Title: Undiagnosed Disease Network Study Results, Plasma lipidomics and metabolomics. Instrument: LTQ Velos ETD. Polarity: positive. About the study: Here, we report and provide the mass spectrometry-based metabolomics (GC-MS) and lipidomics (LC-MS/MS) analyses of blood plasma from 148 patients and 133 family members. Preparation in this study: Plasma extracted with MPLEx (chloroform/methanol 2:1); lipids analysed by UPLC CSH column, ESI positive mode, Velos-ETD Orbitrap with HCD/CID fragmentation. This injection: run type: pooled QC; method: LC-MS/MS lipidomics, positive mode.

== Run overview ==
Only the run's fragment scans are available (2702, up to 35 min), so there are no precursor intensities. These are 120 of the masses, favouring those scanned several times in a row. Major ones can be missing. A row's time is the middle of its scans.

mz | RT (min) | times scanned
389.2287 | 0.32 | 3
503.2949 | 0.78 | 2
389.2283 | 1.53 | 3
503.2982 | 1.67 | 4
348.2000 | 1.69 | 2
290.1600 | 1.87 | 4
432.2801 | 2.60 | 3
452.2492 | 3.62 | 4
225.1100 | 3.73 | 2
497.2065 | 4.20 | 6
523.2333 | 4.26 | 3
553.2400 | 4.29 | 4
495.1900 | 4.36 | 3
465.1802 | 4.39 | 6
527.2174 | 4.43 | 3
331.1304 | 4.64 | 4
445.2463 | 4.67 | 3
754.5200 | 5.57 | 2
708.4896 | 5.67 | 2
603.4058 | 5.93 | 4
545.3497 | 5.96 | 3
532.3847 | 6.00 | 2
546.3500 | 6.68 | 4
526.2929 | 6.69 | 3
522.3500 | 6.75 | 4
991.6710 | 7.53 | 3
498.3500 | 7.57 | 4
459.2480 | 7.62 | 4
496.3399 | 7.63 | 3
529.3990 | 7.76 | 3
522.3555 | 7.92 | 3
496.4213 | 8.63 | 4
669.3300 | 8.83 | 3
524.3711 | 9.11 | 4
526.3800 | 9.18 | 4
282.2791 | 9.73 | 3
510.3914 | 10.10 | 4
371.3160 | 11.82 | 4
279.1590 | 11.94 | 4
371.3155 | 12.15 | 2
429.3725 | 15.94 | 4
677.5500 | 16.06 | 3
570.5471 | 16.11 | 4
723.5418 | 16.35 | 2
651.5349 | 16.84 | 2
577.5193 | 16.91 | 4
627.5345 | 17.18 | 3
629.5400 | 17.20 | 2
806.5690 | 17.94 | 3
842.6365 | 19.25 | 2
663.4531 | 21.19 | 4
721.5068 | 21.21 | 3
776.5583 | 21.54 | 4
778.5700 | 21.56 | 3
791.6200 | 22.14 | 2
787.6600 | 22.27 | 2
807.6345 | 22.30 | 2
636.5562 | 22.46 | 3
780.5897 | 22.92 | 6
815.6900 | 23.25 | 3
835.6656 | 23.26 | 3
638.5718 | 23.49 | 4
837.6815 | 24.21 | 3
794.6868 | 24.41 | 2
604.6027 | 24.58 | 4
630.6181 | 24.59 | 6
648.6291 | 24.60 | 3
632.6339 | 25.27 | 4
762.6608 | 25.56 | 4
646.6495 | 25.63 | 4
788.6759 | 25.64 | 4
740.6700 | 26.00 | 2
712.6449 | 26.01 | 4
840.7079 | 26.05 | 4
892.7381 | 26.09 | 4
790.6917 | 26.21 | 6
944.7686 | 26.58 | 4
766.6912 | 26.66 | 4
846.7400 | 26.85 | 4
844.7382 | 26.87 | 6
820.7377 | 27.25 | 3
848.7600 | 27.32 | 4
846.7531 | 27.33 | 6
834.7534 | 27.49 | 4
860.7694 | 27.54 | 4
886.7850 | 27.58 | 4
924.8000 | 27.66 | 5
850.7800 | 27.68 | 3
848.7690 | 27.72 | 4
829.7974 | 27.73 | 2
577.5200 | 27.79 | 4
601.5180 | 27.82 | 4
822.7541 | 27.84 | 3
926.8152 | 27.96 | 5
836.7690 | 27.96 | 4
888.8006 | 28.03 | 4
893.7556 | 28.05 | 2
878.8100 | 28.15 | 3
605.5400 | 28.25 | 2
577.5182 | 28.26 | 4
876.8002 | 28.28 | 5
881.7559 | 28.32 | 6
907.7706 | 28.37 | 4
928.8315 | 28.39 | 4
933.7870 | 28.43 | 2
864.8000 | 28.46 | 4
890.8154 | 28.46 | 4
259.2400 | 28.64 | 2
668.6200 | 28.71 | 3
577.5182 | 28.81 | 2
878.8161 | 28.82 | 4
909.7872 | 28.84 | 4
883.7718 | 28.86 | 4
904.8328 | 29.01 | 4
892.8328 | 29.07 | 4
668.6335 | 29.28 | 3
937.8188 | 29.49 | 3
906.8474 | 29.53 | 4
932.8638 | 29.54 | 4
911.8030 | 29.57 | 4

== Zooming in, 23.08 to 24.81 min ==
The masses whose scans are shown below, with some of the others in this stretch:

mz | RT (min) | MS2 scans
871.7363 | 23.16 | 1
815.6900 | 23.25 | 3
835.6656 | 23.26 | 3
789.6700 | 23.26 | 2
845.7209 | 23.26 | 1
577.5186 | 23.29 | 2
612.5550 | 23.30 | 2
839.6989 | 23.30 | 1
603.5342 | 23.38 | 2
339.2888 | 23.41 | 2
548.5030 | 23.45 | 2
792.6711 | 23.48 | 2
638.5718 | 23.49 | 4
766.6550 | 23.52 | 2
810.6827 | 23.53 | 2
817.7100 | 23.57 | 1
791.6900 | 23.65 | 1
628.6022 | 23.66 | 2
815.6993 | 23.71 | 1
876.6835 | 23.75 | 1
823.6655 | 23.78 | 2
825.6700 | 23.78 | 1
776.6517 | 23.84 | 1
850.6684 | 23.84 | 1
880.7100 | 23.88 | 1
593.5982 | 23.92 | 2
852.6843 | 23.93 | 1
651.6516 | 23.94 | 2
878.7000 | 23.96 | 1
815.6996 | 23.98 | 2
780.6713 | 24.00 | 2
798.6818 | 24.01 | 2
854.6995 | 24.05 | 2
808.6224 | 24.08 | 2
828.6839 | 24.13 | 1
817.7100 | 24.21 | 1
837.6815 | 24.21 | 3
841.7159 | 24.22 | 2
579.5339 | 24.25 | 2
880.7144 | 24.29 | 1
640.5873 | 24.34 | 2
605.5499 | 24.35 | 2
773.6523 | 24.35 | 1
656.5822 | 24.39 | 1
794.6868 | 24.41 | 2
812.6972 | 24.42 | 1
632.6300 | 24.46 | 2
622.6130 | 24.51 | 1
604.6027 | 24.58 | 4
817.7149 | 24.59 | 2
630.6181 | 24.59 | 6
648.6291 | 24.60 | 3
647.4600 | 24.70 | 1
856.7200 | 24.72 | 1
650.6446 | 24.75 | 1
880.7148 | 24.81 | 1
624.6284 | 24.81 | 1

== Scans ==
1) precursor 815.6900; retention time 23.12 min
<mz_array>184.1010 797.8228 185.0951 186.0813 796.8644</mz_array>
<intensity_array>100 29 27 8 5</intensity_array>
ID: Tentatively the lipid SM 42:2;O2 (C47H93N2O6P, [M+H]+). What was isolated is the M+2 isotope of that ion. (p = 0.52)

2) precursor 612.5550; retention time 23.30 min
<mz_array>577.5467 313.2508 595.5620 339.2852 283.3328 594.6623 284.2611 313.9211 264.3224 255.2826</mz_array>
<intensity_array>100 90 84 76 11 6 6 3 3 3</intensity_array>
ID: Ion formula probably C37H74NO5+. A better scan would help confirm this.

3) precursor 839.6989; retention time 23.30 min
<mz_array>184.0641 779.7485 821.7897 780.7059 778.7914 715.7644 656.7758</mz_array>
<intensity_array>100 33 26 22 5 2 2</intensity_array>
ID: Probably SM 44:3;O2, C49H95N2O6P, as [M+H]+. A better scan would help confirm this. (p = 0.74)

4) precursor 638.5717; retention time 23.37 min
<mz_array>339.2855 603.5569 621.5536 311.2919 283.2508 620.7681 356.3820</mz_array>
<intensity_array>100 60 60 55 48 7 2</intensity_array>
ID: Ion formula probably C39H76NO5+.

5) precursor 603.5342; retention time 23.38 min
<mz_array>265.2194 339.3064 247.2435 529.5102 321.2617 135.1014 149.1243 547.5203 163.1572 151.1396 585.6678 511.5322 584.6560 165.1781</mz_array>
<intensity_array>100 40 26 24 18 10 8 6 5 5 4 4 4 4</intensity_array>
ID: Ion formula probably C39H71O4+. Much of the strong signal is not assigned to this ion.

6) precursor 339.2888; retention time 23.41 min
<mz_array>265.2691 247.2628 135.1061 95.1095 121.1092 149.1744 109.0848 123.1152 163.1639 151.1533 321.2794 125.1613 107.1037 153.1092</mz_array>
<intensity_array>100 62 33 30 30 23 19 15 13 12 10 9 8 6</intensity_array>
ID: The ion is C21H39O3+. A better scan would help confirm this. Much of the strong signal is not assigned to this ion.

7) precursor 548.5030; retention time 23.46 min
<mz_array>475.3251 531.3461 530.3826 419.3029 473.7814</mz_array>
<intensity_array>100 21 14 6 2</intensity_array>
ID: The ion is C35H66NO3+. A better scan would help confirm this. Much of the strong signal is not assigned to this ion.

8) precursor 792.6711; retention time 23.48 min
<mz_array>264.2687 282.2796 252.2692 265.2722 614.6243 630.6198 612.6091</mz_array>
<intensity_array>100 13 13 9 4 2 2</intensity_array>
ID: Probably HexCer 42:2;O2, C48H91NO8, as [M+H-H2O]+. (p = 0.82).
Peak assignments: 252.2692: C17H34N+; 264.2687: C18H34N+; 282.2796: C18H36NO+; 614.6243: C42H80NO+ loss of C6H10O6

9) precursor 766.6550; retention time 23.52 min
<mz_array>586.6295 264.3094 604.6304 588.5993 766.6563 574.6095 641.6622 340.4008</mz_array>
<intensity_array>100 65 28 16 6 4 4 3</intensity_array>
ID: The ion is C46H88NO7+. A better scan would help confirm this.

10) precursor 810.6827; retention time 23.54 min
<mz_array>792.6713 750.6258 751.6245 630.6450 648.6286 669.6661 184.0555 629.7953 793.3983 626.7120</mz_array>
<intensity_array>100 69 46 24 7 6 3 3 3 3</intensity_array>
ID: Ion formula probably C48H92NO8+. A better scan would help confirm this. (p = 0.74).
Peak assignments: 648.6286: C42H82NO3+ loss of C6H10O5; 750.6258: C45H84NO7+ loss of C3H8O; 792.6713: C48H90NO7+ loss of H2O

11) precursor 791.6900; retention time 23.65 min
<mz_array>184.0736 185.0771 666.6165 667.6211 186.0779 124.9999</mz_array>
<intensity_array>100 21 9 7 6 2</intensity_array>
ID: Tentatively the lipid PE-Cer 43:0;O2 (C45H93N2O6P, [M+H]+). What was isolated is the M+2 isotope of that ion. (p = 0.53)

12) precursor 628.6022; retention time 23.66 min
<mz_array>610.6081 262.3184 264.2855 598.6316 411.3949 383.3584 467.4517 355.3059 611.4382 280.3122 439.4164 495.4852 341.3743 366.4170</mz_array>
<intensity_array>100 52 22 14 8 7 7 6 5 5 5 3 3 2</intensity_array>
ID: The ion is C42H78NO2+. A better scan would help confirm this. Much of the strong signal is not assigned to this ion.

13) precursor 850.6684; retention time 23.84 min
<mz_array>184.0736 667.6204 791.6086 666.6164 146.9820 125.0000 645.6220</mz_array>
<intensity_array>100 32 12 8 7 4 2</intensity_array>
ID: [M+H]+ of PC O-42:5, C50H92NO7P. (p = 0.95).
Peak assignments: 184.0736: C5H15NO4P+; 667.6204: C49H79+

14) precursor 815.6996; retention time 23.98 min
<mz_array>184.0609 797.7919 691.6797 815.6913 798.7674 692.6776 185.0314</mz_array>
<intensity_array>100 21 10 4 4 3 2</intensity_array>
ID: Ion formula probably C47H96N2O6P+.

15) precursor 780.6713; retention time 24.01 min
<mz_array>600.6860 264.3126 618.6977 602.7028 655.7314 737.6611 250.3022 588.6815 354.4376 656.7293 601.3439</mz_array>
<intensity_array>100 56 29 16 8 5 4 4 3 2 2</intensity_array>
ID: The ion is C47H90NO7+. A better scan would help confirm this. Much of the strong signal is not assigned to this ion.

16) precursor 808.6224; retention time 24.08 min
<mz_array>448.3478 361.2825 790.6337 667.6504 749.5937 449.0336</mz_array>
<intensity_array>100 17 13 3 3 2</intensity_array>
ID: The ion is C47H87NO7P+. (p = 0.97) Class: Glycerophospholipids. A better scan would help confirm this.

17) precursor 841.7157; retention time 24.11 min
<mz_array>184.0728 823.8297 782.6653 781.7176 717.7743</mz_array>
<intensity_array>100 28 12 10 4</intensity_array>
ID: Fragments are those of a sphingomyelin. Mass fits SM 44:2;O2, C49H97N2O6P, as [M+H]+.
Peak assignments: 184.0728: C5H15NO4P+

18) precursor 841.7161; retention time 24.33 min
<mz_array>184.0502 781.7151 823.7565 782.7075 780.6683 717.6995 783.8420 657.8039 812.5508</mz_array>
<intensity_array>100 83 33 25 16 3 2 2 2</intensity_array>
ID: Ion formula probably C49H98N2O6P+. A better scan would help confirm this.

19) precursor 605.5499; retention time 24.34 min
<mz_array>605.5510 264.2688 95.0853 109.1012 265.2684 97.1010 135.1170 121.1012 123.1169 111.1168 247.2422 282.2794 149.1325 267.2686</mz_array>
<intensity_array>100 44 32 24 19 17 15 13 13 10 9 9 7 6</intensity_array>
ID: Ion formula probably C39H73O4+. (p = 0.90). Class: Glycerolipids. A better scan would help confirm this.
Peak assignments: 95.0853: C7H11+; 97.1010: C7H13+; 109.1012: C8H13+; 111.1168: C8H15+; 121.1012: C9H13+; 123.1169: C9H15+; 135.1170: C10H15+; 149.1325: C11H17+; 247.2422: C18H31+; 267.2686: C18H35O+; 605.5510: C39H73O4+ (precursor)

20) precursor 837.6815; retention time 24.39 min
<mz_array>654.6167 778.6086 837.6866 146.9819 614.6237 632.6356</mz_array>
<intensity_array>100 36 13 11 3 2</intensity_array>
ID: Probably SM 42:1;O2, C47H95N2O6P, as [M+Na]+. (p = 0.83).
Peak assignments: 146.9819: C2H5NaO4P+; 778.6086: C44H86NNaO6P+ loss of C3H9N; 837.6866: C47H95N2NaO6P+ (precursor)

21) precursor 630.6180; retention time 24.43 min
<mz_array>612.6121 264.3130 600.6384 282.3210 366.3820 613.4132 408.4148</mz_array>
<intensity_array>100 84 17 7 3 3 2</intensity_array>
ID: Ion formula probably C42H80NO2+. A better scan would help confirm this. Much of the strong signal is not assigned to this ion.

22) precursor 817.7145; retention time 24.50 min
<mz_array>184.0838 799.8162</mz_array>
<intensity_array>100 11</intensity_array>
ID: Ion C47H98N2O6P+, likely [M+H]+ of C47H97N2O6P; structure open. (p = 0.87). Class: Sphingolipids. A better scan would help confirm this.
Peak assignments: 184.0838: C8H12N2O3+•

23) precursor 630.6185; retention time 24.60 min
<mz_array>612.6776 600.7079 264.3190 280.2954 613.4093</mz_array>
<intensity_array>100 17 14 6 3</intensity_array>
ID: Reads as inorganic or metal-containing ion. (p = 0.80)

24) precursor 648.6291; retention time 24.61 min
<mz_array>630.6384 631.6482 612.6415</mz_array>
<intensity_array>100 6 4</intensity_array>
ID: Ion formula probably C42H82NO3+. A better scan would help confirm this. Much of the strong signal is not assigned to this ion.

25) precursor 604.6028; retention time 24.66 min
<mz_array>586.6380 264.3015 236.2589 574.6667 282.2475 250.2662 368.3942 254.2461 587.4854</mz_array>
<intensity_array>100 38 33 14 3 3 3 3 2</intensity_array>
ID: The ion is C40H78NO2+. A better scan would help confirm this. Much of the strong signal is not assigned to this ion.

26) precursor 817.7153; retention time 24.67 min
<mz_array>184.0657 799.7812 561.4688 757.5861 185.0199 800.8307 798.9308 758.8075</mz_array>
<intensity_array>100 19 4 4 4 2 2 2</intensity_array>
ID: Probably SM 42:0;O2, C47H97N2O6P, as [M+H]+. A better scan would help confirm this. (p = 0.73)

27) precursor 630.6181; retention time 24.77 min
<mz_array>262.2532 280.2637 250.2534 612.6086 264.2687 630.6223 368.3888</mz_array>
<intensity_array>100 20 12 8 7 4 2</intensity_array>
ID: Tentatively the lipid Cer 42:2;O2 (C42H81NO3, [M+H-H2O]+). (p = 0.65).
Peak assignments: 250.2534: C17H32N+; 262.2532: C18H32N+; 264.2687: C18H34N+; 280.2637: C18H34NO+; 612.6086: C42H78NO+ loss of H2O; 630.6223: C42H80NO2+ (precursor)

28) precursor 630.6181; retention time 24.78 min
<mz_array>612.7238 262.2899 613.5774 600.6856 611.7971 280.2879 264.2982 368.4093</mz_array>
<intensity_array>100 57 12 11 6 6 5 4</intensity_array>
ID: The ion is C42H80NO2+. A better scan would help confirm this. Much of the strong signal is not assigned to this ion.

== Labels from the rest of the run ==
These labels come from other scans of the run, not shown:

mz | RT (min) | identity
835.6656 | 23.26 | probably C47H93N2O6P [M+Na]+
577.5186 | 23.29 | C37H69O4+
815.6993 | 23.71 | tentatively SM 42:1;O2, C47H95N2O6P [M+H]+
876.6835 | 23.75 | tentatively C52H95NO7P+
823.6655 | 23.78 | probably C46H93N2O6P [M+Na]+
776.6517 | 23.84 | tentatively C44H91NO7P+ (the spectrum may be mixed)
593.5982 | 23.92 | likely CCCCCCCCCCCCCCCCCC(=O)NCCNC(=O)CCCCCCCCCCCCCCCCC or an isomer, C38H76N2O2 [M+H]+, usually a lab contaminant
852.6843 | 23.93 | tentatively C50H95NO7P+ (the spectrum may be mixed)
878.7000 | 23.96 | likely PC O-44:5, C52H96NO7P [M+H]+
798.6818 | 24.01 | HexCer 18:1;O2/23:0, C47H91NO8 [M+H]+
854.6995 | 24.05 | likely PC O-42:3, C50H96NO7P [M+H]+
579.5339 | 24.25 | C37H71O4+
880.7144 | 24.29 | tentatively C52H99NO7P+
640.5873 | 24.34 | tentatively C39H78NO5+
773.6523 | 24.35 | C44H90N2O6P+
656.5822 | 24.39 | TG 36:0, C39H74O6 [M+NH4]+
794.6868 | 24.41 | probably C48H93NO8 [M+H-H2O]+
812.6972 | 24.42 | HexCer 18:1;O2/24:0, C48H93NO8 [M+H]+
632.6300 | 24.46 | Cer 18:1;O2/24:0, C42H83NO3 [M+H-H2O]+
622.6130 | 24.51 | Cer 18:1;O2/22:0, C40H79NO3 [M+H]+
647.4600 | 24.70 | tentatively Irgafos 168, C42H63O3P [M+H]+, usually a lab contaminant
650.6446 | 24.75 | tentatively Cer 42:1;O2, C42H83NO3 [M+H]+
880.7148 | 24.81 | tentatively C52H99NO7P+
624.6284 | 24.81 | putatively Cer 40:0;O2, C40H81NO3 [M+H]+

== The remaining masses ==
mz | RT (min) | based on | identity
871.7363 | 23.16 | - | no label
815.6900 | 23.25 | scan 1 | perhaps an isotope peak of C47H94N2O6P+
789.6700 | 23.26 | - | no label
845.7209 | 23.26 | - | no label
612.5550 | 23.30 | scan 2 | tentatively C37H74NO5+
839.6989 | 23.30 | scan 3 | likely SM 44:3;O2, C49H95N2O6P [M+H]+
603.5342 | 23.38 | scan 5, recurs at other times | tentatively C39H71O4+ (the spectrum may be mixed) (perhaps background, or a peak's tail)
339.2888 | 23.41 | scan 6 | probably C21H39O3+ (the spectrum may be mixed)
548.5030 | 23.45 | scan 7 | probably C35H66NO3+ (the spectrum may be mixed)
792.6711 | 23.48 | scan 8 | likely HexCer 42:2;O2, C48H91NO8 [M+H-H2O]+
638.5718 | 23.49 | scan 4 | tentatively C39H76NO5+
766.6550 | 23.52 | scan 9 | probably C46H88NO7+
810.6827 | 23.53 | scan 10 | tentatively C48H92NO8+
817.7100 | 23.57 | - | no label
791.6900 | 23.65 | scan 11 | perhaps an isotope peak of C45H94N2O6P+
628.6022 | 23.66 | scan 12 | probably C42H78NO2+ (the spectrum may be mixed)
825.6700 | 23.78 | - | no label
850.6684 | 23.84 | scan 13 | PC O-42:5, C50H92NO7P [M+H]+
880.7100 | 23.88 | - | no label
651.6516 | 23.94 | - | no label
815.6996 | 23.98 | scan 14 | tentatively C47H96N2O6P+
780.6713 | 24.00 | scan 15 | probably C47H90NO7+ (the spectrum may be mixed)
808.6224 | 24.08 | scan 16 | probably C47H87NO7P+
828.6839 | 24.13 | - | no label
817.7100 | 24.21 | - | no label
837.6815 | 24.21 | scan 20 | likely SM 42:1;O2, C47H95N2O6P [M+Na]+
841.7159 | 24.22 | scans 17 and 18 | SM 44:2;O2, C49H97N2O6P [M+H]+
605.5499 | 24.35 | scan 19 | tentatively C39H73O4+
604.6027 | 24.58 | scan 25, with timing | probably [M+H-H2O]+ of the molecule that gives 622.6130 (Cer 18:1;O2/22:0)
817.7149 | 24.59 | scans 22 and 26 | likely SM 42:0;O2, C47H97N2O6P [M+H]+
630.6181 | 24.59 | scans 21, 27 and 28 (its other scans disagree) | tentatively Cer 42:2;O2, C42H81NO3 [M+H-H2O]+
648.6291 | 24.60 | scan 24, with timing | probably [M+H]+ of the molecule that gives 630.6181 (tentatively Cer 42:2;O2)
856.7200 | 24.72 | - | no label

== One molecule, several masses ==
- At 24.51 min, 2 masses probably come from one molecule, Cer 18:1;O2/22:0 (C40H79NO3): 622.6130 [M+H]+ and 604.6027 [M+H-H2O]+.
- At 24.59 min, 2 masses probably come from one molecule, tentatively Cer 42:2;O2 (C42H81NO3): 630.6181 [M+H-H2O]+ and 648.6291 [M+H]+.